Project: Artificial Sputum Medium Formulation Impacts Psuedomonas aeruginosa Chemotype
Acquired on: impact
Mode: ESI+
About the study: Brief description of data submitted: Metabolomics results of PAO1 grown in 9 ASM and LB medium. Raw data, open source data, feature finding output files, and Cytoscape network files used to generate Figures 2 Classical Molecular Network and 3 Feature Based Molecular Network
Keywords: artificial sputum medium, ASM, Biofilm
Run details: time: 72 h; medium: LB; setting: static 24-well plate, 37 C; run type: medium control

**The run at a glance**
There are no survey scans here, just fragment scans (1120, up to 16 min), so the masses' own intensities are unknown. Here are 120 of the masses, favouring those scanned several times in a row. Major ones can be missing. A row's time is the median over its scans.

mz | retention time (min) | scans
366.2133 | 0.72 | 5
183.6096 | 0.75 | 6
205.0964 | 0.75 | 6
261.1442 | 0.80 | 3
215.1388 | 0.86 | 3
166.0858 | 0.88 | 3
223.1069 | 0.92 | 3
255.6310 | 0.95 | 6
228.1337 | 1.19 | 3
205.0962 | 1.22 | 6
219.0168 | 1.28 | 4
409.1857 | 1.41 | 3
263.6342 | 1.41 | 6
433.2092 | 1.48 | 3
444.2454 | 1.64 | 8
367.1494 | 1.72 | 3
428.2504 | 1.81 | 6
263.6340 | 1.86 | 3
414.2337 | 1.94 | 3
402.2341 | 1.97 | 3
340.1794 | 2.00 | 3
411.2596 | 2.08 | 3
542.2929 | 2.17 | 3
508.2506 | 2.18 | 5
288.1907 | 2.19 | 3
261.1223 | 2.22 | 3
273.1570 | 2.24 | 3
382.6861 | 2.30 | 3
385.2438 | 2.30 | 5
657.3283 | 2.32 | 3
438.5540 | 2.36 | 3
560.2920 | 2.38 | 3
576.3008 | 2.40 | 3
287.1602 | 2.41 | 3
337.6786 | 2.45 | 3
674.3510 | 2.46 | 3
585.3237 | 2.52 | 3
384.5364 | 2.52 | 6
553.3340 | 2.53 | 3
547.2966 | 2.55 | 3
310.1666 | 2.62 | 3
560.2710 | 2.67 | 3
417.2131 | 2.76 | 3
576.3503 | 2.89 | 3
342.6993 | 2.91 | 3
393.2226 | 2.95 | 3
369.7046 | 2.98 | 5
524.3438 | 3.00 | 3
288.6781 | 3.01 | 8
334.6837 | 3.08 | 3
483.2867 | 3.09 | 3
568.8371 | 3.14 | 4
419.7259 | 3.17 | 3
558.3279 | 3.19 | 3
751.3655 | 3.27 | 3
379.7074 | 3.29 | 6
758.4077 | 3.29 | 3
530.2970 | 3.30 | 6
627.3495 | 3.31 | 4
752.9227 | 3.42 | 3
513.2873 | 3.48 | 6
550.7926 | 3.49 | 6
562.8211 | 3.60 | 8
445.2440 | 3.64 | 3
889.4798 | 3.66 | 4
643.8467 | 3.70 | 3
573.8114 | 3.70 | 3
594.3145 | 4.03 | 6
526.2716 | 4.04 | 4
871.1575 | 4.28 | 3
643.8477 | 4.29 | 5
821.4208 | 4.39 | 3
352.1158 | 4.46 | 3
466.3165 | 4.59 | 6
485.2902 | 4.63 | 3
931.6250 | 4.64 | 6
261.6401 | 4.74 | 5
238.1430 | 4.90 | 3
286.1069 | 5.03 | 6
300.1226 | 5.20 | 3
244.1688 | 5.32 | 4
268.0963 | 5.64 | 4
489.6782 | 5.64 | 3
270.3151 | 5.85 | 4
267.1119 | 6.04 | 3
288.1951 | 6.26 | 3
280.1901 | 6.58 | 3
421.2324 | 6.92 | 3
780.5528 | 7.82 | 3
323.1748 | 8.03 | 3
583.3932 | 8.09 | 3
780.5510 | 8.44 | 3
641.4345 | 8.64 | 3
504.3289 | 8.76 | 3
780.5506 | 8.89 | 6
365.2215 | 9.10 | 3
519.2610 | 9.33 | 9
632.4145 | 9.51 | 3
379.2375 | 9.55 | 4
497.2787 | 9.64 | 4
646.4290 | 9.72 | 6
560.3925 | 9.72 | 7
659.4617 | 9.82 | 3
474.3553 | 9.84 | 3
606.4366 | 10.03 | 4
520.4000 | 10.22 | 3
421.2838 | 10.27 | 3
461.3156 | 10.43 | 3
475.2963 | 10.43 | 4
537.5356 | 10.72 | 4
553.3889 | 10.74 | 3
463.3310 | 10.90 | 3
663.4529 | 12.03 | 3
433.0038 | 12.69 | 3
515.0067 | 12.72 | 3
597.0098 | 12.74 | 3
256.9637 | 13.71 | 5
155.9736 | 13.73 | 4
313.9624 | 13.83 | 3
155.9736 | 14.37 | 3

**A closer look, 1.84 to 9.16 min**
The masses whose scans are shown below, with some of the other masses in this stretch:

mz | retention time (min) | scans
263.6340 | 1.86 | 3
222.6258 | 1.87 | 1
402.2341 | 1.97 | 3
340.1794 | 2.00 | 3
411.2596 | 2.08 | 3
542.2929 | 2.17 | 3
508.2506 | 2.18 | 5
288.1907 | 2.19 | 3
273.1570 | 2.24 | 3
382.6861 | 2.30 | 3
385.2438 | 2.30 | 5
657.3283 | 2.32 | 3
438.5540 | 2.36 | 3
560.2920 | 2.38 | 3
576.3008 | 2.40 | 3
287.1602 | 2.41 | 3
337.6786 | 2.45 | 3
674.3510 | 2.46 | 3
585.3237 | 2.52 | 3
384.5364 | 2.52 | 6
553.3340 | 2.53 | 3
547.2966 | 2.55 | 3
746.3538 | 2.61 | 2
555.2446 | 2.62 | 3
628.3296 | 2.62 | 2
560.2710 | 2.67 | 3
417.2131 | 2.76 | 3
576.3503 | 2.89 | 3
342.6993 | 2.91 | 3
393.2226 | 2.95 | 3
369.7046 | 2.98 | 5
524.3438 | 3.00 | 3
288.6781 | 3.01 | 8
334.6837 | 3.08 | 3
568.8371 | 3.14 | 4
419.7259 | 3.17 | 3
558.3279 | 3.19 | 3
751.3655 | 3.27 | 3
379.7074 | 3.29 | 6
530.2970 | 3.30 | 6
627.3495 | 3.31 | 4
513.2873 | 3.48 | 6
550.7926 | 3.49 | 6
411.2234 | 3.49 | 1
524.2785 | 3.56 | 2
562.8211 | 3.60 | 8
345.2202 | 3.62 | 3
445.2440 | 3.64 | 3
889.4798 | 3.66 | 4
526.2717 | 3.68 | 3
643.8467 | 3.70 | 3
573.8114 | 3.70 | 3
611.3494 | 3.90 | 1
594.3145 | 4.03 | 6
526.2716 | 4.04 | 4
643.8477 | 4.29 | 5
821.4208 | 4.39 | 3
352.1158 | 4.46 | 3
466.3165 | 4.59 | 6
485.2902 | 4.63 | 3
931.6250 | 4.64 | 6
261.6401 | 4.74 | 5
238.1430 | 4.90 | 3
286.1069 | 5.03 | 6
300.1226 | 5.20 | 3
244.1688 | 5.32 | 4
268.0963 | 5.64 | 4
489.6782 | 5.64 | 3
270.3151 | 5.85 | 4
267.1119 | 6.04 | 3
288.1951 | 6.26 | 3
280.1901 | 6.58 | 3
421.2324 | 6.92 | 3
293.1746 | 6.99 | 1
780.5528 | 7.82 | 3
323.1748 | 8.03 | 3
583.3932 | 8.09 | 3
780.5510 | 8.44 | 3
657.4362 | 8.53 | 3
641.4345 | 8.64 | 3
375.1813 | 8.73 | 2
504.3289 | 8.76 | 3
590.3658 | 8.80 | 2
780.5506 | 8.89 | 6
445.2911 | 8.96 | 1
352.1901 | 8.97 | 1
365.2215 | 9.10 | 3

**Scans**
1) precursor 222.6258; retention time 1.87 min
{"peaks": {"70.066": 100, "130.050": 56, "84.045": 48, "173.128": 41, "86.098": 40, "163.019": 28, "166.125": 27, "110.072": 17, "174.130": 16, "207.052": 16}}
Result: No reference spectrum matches. No confident formula.

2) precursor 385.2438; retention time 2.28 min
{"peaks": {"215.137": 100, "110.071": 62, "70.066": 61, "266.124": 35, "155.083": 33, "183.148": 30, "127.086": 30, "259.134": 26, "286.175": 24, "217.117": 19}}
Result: Likely formula C18H32N4O5 ([M+H]+, ion C18H33N4O5+).
Possible structures for C18H32N4O5 [M+H]+ (probability):
CC(C)CC(N)C(=O)NCC(=O)N1CCCC1C(=O)NC(C(=O)O)C(C)C (in silico) 8%
CCC(C)C(N)C(=O)NCC(=O)N1CCCC1C(=O)NC(C(=O)O)C(C)C (in silico) 5%
not listed 87%
Fragment ions:
286.175 C13H24N3O4+ (C5H9NO lost)
217.117 C9H17N2O4+
215.137 C10H19N2O3+
183.148 C10H19N2O+
127.086 C6H11N2O+
110.071 C5H8N3+
70.066 C4H8N+

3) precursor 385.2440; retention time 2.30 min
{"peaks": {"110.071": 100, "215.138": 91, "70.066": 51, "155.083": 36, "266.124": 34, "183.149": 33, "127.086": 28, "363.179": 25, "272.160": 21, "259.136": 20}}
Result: Likely formula C18H32N4O5 ([M+H]+, ion C18H33N4O5+).
Possible structures for C18H32N4O5 [M+H]+ (probability):
CC(C)CC(N)C(=O)NCC(=O)N1CCCC1C(=O)NC(C(=O)O)C(C)C (in silico) 8%
CCC(C)C(N)C(=O)NCC(=O)N1CCCC1C(=O)NC(C(=O)O)C(C)C (in silico) 5%
not listed 87%
Fragment ions:
272.160 C12H22N3O4+
266.124 C13H18N2O4+•
215.138 C10H19N2O3+
183.149 C10H19N2O+
127.086 C6H11N2O+
110.071 C5H8N3+
70.066 C4H8N+

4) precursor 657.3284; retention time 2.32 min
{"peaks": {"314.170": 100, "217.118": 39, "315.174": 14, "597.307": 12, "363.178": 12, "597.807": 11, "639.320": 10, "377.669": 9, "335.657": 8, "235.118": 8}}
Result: Formula only (level 4): C35H41FN8O4, [M+H]+.
Fragment ions:
639.320 C35H40FN8O3+ (H2O lost)
597.307 C33H38FN8O2+ (C2H4O2 lost)
363.178 C16H23N6O4+
314.170 C15H20N7O+
235.118 C11H15N4O2+

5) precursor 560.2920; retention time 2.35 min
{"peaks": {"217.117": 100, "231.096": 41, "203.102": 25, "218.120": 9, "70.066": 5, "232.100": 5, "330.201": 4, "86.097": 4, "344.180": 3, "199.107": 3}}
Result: Likely formula C24H41N5O10 ([M+H]+, ion C24H42N5O10+).
Possible structures for C24H41N5O10 [M+H]+ (probability):
CCC(C)C(NC(=O)C(CCC(=O)O)NC(=O)C(N)C(C)O)C(=O)N1CCCC1C(=O)NC(C(=O)O)C(C)O (in silico) 12%
CC(C)CC(NC(=O)C(CCC(=O)O)NC(=O)C(N)C(C)O)C(=O)N1CCCC1C(=O)NC(C(=O)O)C(C)O (in silico) 7%
not listed 81%
Fragment ions:
330.201 C15H28N3O5+
231.096 C9H15N2O5+
217.117 C9H17N2O4+
203.102 C8H15N2O4+

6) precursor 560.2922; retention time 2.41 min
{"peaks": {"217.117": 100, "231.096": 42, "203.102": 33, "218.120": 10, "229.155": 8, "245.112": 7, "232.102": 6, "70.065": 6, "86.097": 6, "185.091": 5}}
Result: Likely formula C24H41N5O10 ([M+H]+, ion C24H42N5O10+).
Possible structures for C24H41N5O10 [M+H]+ (probability):
CCC(C)C(NC(=O)C(CCC(=O)O)NC(=O)C(N)C(C)O)C(=O)N1CCCC1C(=O)NC(C(=O)O)C(C)O (in silico) 12%
CC(C)CC(NC(=O)C(CCC(=O)O)NC(=O)C(N)C(C)O)C(=O)N1CCCC1C(=O)NC(C(=O)O)C(C)O (in silico) 7%
not listed 81%
Fragment ions:
245.112 C10H17N2O5+
231.096 C9H15N2O5+
229.155 C11H21N2O3+
217.117 C9H17N2O4+
203.102 C8H15N2O4+
185.091 C8H13N2O3+
86.097 C5H12N+
70.065 C4H8N+

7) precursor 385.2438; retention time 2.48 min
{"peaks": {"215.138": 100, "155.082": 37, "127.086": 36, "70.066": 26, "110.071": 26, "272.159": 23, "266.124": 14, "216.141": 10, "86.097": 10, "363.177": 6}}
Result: Likely formula C18H32N4O5 ([M+H]+, ion C18H33N4O5+).
Possible structures for C18H32N4O5 [M+H]+ (probability):
CC(C)CC(N)C(=O)NCC(=O)N1CCCC1C(=O)NC(C(=O)O)C(C)C (in silico) 8%
CCC(C)C(N)C(=O)NCC(=O)N1CCCC1C(=O)NC(C(=O)O)C(C)C (in silico) 5%
not listed 87%
Fragment ions:
272.159 C12H22N3O4+
215.138 C10H19N2O3+
155.082 C7H11N2O2+
127.086 C6H11N2O+
110.071 C5H8N3+
86.097 C5H12N+

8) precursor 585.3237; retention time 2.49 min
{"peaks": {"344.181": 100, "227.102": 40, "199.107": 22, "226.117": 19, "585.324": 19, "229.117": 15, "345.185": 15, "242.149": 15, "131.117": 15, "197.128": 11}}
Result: Likely formula C26H44N6O9 ([M+H]+, ion C26H45N6O9+).
Fragment ions:
585.324 C26H45N6O9+ precursor
344.181 C15H26N3O6+
242.149 C11H20N3O3+
229.117 C10H17N2O4+
227.102 C10H15N2O4+
226.117 C10H16N3O3+
199.107 C9H15N2O3+
197.128 C10H17N2O2+
131.117 C6H15N2O+

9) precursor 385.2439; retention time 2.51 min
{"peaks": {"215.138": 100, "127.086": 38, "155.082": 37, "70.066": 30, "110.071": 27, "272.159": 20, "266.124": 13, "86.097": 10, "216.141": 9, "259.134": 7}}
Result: Likely formula C18H32N4O5 ([M+H]+, ion C18H33N4O5+). Likely class: Polypeptides.
Possible structures for C18H32N4O5 [M+H]+ (probability):
CC(C)CC(N)C(=O)NCC(=O)N1CCCC1C(=O)NC(C(=O)O)C(C)C (in silico) 8%
CCC(C)C(N)C(=O)NCC(=O)N1CCCC1C(=O)NC(C(=O)O)C(C)C (in silico) 5%
not listed 87%
Fragment ions:
272.159 C12H22N3O4+
266.124 C13H18N2O4+•
215.138 C10H19N2O3+
155.082 C7H11N2O2+
127.086 C6H11N2O+
110.071 C5H8N3+
86.097 C5H12N+
70.066 C4H8N+

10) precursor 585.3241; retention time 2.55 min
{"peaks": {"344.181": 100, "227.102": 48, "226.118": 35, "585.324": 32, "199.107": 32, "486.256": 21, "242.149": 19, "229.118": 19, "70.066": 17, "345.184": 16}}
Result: Likely formula C26H44N6O9 ([M+H]+, ion C26H45N6O9+).
Fragment ions:
585.324 C26H45N6O9+ precursor
486.256 C21H36N5O8+ (C5H9NO lost)
344.181 C15H26N3O6+
242.149 C11H20N3O3+
227.102 C10H15N2O4+
226.118 C10H16N3O3+
199.107 C9H15N2O3+

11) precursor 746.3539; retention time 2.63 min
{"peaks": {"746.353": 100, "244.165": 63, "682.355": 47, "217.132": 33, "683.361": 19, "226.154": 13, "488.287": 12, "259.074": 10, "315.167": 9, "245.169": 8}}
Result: Likely formula C35H51N7O9S ([M+H]+, ion C35H52N7O9S+).
Possible structures for C35H51N7O9S [M+H]+ (probability):
CS(=O)CCC(NC(=O)C1CCC(=O)N1)C(=O)N1CCCC1C(=O)NC(Cc1ccccc1)C(=O)N1CCCC1C(=O)NC(CCCCN)C(=O)O (in silico) 20%
not listed 80%
Fragment ions:
746.353 C35H52N7O9S+ precursor
244.165 C11H22N3O3+
226.154 C11H20N3O2+
217.132 C13H17N2O+

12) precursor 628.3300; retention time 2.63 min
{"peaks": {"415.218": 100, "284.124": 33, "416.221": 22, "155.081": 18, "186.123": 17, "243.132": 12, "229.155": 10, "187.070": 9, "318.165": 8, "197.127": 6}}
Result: Likely formula C27H45N7O10 ([M+H]+, ion C27H46N7O10+).
Possible structures for C27H45N7O10 [M+H]+ (probability):
CCC(C)C(NC(=O)C(CCC(=O)O)NC(=O)CNC(=O)C1CCCN1C(=O)C(NC(=O)C(N)CC(N)=O)C(C)C)C(=O)O (in silico) 8%
CC(C)CC(NC(=O)C(CCC(=O)O)NC(=O)CNC(=O)C1CCCN1C(=O)C(NC(=O)C(N)CC(N)=O)C(C)C)C(=O)O (in silico) 3%
not listed 89%
Fragment ions:
415.218 C18H31N4O7+
243.132 C11H19N2O4+
229.155 C11H21N2O3+
197.127 C10H17N2O2+
187.070 C7H11N2O4+
186.123 C8H16N3O2+
155.081 C7H11N2O2+

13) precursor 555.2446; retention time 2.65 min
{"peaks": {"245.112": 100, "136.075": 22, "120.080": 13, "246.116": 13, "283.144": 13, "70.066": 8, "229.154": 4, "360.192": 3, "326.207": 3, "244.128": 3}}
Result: Likely formula C28H34N4O8 ([M+H]+, ion C28H35N4O8+).
Possible structures for C28H34N4O8 [M+H]+ (probability):
NC(Cc1ccccc1)C(=O)NC(Cc1ccc(O)cc1)C(=O)N1CCCC1C(=O)NC(CCC(=O)O)C(=O)O (in silico) 20%
NC(Cc1ccc(O)cc1)C(=O)NC(Cc1ccccc1)C(=O)N1CCCC1C(=O)NC(CCC(=O)O)C(=O)O (in silico) 3%
not listed 77%
Fragment ions:
283.144 C17H19N2O2+
245.112 C10H17N2O5+
136.075 C8H10NO+
120.080 C8H10N+

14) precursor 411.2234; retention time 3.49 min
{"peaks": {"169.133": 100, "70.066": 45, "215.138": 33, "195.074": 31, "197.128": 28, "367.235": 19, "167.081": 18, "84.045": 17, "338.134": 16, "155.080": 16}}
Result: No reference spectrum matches. No confident formula. Mass differences fit CO2 to 367.235. Fragments with one fitting formula: 84.045 C4H6NO+, 70.066 C4H8N+. Commonly read as 84.045 (glutamate or glutamine fragment), 70.066 (proline immonium), though other structures fit.

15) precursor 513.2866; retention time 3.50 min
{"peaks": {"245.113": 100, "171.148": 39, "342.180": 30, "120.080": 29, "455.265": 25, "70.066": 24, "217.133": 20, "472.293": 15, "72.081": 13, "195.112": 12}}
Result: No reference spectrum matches. No confident formula. Fragments with one fitting formula: 120.080 C8H10N+, 72.081 C4H10N+. Commonly read as 120.080 (phenylalanine immonium), though other structures fit.

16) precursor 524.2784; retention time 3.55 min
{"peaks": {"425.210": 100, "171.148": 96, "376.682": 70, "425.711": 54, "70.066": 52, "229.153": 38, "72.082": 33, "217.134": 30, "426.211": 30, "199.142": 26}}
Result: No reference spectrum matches. No confident formula. Fragments with one fitting formula: 72.082 C4H10N+, 70.066 C4H8N+. Commonly read as 70.066 (proline immonium), though other structures fit.

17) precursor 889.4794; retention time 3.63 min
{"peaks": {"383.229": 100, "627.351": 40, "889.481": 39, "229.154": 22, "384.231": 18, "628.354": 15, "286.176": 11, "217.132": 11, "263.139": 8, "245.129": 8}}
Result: [M+H]+ of C46H64N8O10; a weak lead is CCC(C)C(NC(=O)C1CCCN1C(=O)CNC(=O)C1CCCN1C(=O)C(Cc1ccccc1)NC(=O)C1CCCN1C(=O)C(Cc1ccc(O)cc1)NC(=O)C(N)C(C)C)C(=O)O or something close to it.
Possible structures for C46H64N8O10 [M+H]+ (probability):
CCC(C)C(NC(=O)C1CCCN1C(=O)CNC(=O)C1CCCN1C(=O)C(Cc1ccccc1)NC(=O)C1CCCN1C(=O)C(Cc1ccc(O)cc1)NC(=O)C(N)C(C)C)C(=O)O 38%
not listed 62%
Fragment ions:
889.481 C46H65N8O10+ precursor
263.139 C14H19N2O3+
245.129 C14H17N2O2+
229.154 C11H21N2O3+

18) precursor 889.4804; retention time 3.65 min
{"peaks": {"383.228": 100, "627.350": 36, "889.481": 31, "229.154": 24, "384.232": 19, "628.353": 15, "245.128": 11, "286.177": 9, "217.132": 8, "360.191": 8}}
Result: [M+H]+ of C46H64N8O10; a weak lead is CCC(C)C(NC(=O)C1CCCN1C(=O)CNC(=O)C1CCCN1C(=O)C(Cc1ccccc1)NC(=O)C1CCCN1C(=O)C(Cc1ccc(O)cc1)NC(=O)C(N)C(C)C)C(=O)O or something close to it.
Possible structures for C46H64N8O10 [M+H]+ (probability):
CCC(C)C(NC(=O)C1CCCN1C(=O)CNC(=O)C1CCCN1C(=O)C(Cc1ccccc1)NC(=O)C1CCCN1C(=O)C(Cc1ccc(O)cc1)NC(=O)C(N)C(C)C)C(=O)O 38%
not listed 62%
Fragment ions:
889.481 C46H65N8O10+ precursor
245.128 C14H17N2O2+
229.154 C11H21N2O3+

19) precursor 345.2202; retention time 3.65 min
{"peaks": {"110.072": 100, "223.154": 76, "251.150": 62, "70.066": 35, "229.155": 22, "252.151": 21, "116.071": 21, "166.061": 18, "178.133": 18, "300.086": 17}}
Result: Likely magnesium adduct ion: MgC13H34N2O5Na+.

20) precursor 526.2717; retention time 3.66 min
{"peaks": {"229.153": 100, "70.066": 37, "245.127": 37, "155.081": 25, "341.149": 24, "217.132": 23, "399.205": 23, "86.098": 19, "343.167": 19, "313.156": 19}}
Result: Best ion formula, uncertain: C23H41N3NaO9+. Another ion of the same compound would help confirm this.
Fragment ions:
155.081 C7H11N2O2+

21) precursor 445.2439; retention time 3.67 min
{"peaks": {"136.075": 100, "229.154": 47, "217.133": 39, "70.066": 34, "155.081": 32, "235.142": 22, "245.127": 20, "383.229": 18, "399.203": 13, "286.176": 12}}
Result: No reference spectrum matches. No confident formula. Mass differences fit C2H6O to 399.203. Fragments with one fitting formula: 70.066 C4H8N+. Commonly read as 70.066 (proline immonium), though other structures fit.

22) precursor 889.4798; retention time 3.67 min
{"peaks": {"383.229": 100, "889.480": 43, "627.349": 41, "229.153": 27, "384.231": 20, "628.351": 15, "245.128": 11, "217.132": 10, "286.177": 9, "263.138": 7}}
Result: [M+H]+ of C46H64N8O10; a weak lead is CCC(C)C(NC(=O)C1CCCN1C(=O)CNC(=O)C1CCCN1C(=O)C(Cc1ccccc1)NC(=O)C1CCCN1C(=O)C(Cc1ccc(O)cc1)NC(=O)C(N)C(C)C)C(=O)O or something close to it.
Possible structures for C46H64N8O10 [M+H]+ (probability):
CCC(C)C(NC(=O)C1CCCN1C(=O)CNC(=O)C1CCCN1C(=O)C(Cc1ccccc1)NC(=O)C1CCCN1C(=O)C(Cc1ccc(O)cc1)NC(=O)C(N)C(C)C)C(=O)O 38%
not listed 62%
Fragment ions:
889.480 C46H65N8O10+ precursor
263.138 C14H19N2O3+
245.128 C14H17N2O2+
229.153 C11H21N2O3+
217.132 C13H17N2O+

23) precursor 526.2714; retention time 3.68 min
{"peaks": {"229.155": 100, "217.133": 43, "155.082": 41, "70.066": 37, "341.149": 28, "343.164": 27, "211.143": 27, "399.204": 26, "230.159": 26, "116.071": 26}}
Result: Likely formula C23H41N3O9 ([M+Na]+, ion C23H41N3NaO9+). Another ion of the same compound would help confirm this.
Fragment ions:
217.133 C13H17N2O+
211.143 C11H19N2O2+
116.071 C5H10NO2+

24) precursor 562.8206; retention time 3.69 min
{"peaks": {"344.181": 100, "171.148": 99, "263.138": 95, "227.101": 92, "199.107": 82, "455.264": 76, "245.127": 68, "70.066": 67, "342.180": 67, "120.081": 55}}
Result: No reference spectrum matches. No confident formula. Fragments with one fitting formula: 120.081 C8H10N+, 70.066 C4H8N+. Commonly read as 120.081 (phenylalanine immonium), 70.066 (proline immonium), though other structures fit.

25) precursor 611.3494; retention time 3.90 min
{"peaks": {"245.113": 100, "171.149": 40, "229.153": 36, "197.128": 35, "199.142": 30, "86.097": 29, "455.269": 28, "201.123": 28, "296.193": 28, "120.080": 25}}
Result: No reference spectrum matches. No confident formula. Fragments with one fitting formula: 120.080 C8H10N+, 86.097 C5H12N+. Commonly read as 120.080 (phenylalanine immonium), 86.097 (leucine or isoleucine immonium), though other structures fit.

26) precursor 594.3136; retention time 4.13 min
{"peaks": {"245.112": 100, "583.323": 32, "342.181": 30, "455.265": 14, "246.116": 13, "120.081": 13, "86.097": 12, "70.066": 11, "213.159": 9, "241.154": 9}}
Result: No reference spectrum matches. No confident formula. Fragments with one fitting formula: 120.081 C8H10N+, 86.097 C5H12N+, 70.066 C4H8N+.

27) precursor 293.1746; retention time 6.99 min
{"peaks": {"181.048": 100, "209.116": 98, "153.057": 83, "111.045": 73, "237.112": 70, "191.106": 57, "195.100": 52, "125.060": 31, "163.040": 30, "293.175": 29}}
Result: Likely formula C17H24O4 ([M+H]+, ion C17H25O4+).
Fragment ions:
293.175 C17H25O4+ precursor
237.112 C13H17O4+ (C4H8 lost)
209.116 C12H17O3+ (C5H8O lost)
195.100 C11H15O3+ (C6H10O lost)
191.106 C12H15O2+
163.040 C9H7O3+
125.060 C7H9O2+
111.045 C6H7O2+

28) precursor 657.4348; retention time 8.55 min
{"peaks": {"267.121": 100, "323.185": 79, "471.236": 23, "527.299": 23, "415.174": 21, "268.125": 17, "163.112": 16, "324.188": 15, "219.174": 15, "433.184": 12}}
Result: Tentatively CC(C)(C)c1cc(CCC(=O)OCC(CO)(CO)COC(=O)CCc2cc(C(C)(C)C)c(O)c(C(C)(C)C)c2)cc(C(C)(C)C)c1O (C39H60O8, [M+H]+). Likely class: Benzene and substituted derivatives.
Possible structures for C39H60O8 [M+H]+ (probability):
CC(C)(C)c1cc(CCC(=O)OCC(CO)(CO)COC(=O)CCc2cc(C(C)(C)C)c(O)c(C(C)(C)C)c2)cc(C(C)(C)C)c1O 64%
CC(C)(C)c1cc(CCC(=O)OCC(C)(COC(=O)CCc2cc(C(C)(C)C)c(O)c(C(C)(C)C)c2)C(O)O)cc(C(C)(C)C)c1O 7%
not listed 29%
Fragment ions:
527.299 C31H43O7+
471.236 C27H35O7+
433.184 C23H29O8+
415.174 C23H27O7+
323.185 C18H27O5+
267.121 C14H19O5+
219.174 C15H23O+
163.112 C11H15O+

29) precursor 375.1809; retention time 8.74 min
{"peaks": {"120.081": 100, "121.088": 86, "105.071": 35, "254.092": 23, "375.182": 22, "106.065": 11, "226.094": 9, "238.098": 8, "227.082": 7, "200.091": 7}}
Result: Likely formula C22H22N4O2 ([M+H]+, ion C22H23N4O2+).
Possible structures for C22H22N4O2 [M+H]+ (probability):
4,6-bis[(2,4-dimethylphenyl)diazenyl]benzene-1,3-diol, Cc1ccc(N=Nc2cc(N=Nc3ccc(C)cc3C)c(O)cc2O)c(C)c1 10%
Cc1ccc(NN=c2ccc(=O)c(=NNc3ccc(C)cc3C)c2=O)c(C)c1 10%
not listed 80%
Fragment ions:
375.182 C22H23N4O2+ precursor
254.092 C14H12N3O2+
238.098 C14H12N3O+
227.082 C13H11N2O2+
121.088 C8H11N+•
120.081 C8H10N+
106.065 C7H8N+
105.071 C8H9+

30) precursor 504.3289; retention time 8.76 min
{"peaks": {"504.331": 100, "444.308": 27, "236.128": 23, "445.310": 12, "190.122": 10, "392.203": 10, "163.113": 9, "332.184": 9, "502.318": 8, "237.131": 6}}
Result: Likely formula C27H47NO6 ([M+Na]+, ion C27H47NNaO6+). A better scan would help confirm this.
Fragment ions:
504.331 C27H47NNaO6+ precursor
444.308 C25H43NNaO4+ (C2H4O2 lost)
392.203 C19H31NNaO6+
332.184 C17H27NNaO4+
236.128 C13H18NO3+
190.122 C12H16NO+

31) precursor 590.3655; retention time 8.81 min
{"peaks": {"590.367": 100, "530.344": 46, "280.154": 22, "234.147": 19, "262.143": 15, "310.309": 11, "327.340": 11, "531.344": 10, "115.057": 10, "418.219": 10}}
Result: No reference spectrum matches. No confident formula. Mass differences fit C2H4O2 to 530.344.

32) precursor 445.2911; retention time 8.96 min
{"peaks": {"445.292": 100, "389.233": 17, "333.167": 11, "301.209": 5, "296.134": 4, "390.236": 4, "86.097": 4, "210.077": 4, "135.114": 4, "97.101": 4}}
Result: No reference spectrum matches. No confident formula. Fragments with one fitting formula: 97.101 C7H13+, 86.097 C5H12N+. Commonly read as 86.097 (leucine or isoleucine immonium), though other structures fit.

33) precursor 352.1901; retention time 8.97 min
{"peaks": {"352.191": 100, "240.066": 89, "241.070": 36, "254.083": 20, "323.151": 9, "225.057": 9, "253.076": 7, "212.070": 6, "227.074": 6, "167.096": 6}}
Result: Best ion formula, uncertain: C22H26NO3+. A better scan would help confirm this.
Fragment ions:
352.191 C22H26NO3+ precursor
323.151 C20H21NO3+•
240.066 C14H10NO3+
212.070 C13H10NO2+

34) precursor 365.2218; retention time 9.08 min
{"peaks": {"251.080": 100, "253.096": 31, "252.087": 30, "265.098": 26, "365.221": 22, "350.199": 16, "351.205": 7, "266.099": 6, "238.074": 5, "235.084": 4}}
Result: Likely formula C23H28N2O2 ([M+H]+, ion C23H29N2O2+).
Possible structures for C23H28N2O2 [M+H]+ (probability):
1-(methylamino)-4-(octylamino)anthracene-9,10-dione, CCCCCCCCNc1ccc(NC)c2c1C(=O)c1ccccc1C2=O 47%
1-(2-ethylhexylamino)-4-(methylamino)anthracene-9,10-dione, CCCCC(CC)CNc1ccc(NC)c2c1C(=O)c1ccccc1C2=O 18%
not listed 35%
Fragment ions:
365.221 C23H29N2O2+ precursor
351.205 C22H27N2O2+ (CH2 lost)
350.199 C22H26N2O2+•
265.098 C16H13N2O2+
253.096 C15H13N2O2+
252.087 C15H12N2O2+•
251.080 C15H11N2O2+

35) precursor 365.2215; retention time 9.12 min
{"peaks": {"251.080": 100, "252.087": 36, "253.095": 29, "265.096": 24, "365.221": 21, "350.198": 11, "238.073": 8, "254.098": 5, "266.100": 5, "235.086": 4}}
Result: Likely formula C23H28N2O2 ([M+H]+, ion C23H29N2O2+). Likely class: Anthracenes.
Possible structures for C23H28N2O2 [M+H]+ (probability):
1-(methylamino)-4-(octylamino)anthracene-9,10-dione, CCCCCCCCNc1ccc(NC)c2c1C(=O)c1ccccc1C2=O 47%
1-(2-ethylhexylamino)-4-(methylamino)anthracene-9,10-dione, CCCCC(CC)CNc1ccc(NC)c2c1C(=O)c1ccccc1C2=O 18%
not listed 35%
Fragment ions:
365.221 C23H29N2O2+ precursor
350.198 C22H26N2O2+•
265.096 C16H13N2O2+
253.095 C15H13N2O2+
251.080 C15H11N2O2+

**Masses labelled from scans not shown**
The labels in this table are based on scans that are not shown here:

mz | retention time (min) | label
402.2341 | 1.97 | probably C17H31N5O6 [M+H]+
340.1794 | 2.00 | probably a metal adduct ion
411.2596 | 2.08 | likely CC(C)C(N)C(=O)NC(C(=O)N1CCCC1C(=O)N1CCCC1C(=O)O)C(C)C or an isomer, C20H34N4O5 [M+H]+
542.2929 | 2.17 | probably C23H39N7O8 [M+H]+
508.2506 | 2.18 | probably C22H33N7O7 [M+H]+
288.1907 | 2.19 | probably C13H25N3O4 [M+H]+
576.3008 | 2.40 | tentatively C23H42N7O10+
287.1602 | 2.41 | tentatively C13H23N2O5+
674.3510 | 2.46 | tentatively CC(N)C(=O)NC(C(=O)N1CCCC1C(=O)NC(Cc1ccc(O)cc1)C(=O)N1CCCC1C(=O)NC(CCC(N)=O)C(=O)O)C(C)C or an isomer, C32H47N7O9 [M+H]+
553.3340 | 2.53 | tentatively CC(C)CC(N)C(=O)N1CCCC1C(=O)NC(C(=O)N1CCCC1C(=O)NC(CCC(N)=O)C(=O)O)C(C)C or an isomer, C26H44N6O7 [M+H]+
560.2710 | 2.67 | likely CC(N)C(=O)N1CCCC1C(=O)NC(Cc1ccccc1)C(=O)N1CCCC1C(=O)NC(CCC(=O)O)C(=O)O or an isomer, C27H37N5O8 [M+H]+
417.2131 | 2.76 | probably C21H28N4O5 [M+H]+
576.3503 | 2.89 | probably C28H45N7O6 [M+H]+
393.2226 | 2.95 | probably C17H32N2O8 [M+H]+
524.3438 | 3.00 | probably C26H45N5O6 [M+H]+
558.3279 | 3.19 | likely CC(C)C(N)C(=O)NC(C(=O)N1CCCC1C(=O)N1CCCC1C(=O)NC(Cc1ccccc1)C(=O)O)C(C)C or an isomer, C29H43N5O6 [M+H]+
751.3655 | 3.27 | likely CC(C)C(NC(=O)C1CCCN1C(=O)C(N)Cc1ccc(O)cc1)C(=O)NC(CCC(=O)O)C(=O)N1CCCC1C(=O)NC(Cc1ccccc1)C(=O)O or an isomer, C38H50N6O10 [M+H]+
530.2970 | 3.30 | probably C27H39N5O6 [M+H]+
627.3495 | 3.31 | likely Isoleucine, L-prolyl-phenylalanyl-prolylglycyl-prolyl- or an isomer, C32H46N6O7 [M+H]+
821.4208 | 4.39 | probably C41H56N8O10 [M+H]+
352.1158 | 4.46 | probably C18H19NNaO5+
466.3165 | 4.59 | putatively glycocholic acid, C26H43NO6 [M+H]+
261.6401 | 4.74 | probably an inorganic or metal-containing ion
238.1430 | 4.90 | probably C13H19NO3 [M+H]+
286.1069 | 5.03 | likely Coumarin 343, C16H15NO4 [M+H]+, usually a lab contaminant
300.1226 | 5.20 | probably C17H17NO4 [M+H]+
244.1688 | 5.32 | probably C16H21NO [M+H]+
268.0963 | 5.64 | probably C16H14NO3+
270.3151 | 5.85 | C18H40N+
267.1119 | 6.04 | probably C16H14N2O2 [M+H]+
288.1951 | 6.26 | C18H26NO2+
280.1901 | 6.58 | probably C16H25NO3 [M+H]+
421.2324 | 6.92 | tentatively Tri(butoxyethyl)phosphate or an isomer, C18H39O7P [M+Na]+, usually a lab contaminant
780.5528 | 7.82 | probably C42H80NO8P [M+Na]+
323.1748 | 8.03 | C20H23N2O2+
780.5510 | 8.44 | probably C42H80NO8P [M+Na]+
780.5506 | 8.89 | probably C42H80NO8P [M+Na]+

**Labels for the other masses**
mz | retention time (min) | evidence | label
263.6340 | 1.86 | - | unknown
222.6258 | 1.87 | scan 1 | unknown
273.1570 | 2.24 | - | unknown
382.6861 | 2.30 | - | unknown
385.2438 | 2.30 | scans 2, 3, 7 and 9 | probably C18H32N4O5 [M+H]+
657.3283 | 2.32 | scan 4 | probably C35H41FN8O4 [M+H]+
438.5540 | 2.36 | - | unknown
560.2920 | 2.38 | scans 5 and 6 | probably C24H41N5O10 [M+H]+
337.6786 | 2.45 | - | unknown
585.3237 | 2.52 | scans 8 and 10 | probably C26H44N6O9 [M+H]+
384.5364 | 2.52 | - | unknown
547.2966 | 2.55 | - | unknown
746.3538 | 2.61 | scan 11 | probably C35H51N7O9S [M+H]+
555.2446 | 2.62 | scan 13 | probably C28H34N4O8 [M+H]+
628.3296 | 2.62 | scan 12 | probably C27H45N7O10 [M+H]+
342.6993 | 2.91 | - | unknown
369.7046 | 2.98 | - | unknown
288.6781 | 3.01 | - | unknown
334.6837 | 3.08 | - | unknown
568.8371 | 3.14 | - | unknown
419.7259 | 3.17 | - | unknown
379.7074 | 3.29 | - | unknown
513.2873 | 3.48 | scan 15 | unknown
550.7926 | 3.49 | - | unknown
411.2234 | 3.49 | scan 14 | unknown
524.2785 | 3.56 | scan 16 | unknown
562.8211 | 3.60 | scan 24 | unknown
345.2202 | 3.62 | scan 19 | probably a magnesium adduct ion
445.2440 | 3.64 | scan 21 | unknown
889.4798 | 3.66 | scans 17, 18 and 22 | tentatively CCC(C)C(NC(=O)C1CCCN1C(=O)CNC(=O)C1CCCN1C(=O)C(Cc1ccccc1)NC(=O)C1CCCN1C(=O)C(Cc1ccc(O)cc1)NC(=O)C(N)C(C)C)C(=O)O or an isomer, C46H64N8O10 [M+H]+
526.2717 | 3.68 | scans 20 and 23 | probably C23H41N3O9 [M+Na]+
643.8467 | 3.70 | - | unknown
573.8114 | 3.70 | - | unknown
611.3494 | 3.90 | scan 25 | unknown
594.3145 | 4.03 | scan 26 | unknown
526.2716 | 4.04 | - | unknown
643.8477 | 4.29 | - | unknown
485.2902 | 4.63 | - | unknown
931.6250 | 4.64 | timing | probably [2M+H]+ of the molecule that gives 466.3165 (putatively glycocholic acid)
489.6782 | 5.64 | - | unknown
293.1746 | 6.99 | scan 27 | probably C17H24O4 [M+H]+
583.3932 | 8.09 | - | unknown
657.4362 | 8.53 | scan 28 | tentatively CC(C)(C)c1cc(CCC(=O)OCC(CO)(CO)COC(=O)CCc2cc(C(C)(C)C)c(O)c(C(C)(C)C)c2)cc(C(C)(C)C)c1O, C39H60O8 [M+H]+, usually a lab contaminant
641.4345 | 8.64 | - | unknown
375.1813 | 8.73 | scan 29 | probably C22H22N4O2 [M+H]+
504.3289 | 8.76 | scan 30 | probably C27H47NO6 [M+Na]+
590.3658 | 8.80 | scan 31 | unknown
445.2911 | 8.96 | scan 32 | unknown
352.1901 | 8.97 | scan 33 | tentatively C22H26NO3+
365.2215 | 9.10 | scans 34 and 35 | probably C23H28N2O2 [M+H]+

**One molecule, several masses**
- At 4.59 min, 2 masses probably come from one molecule, putatively glycocholic acid (C26H43NO6): 466.3165 [M+H]+ and 931.6250 [2M+H]+.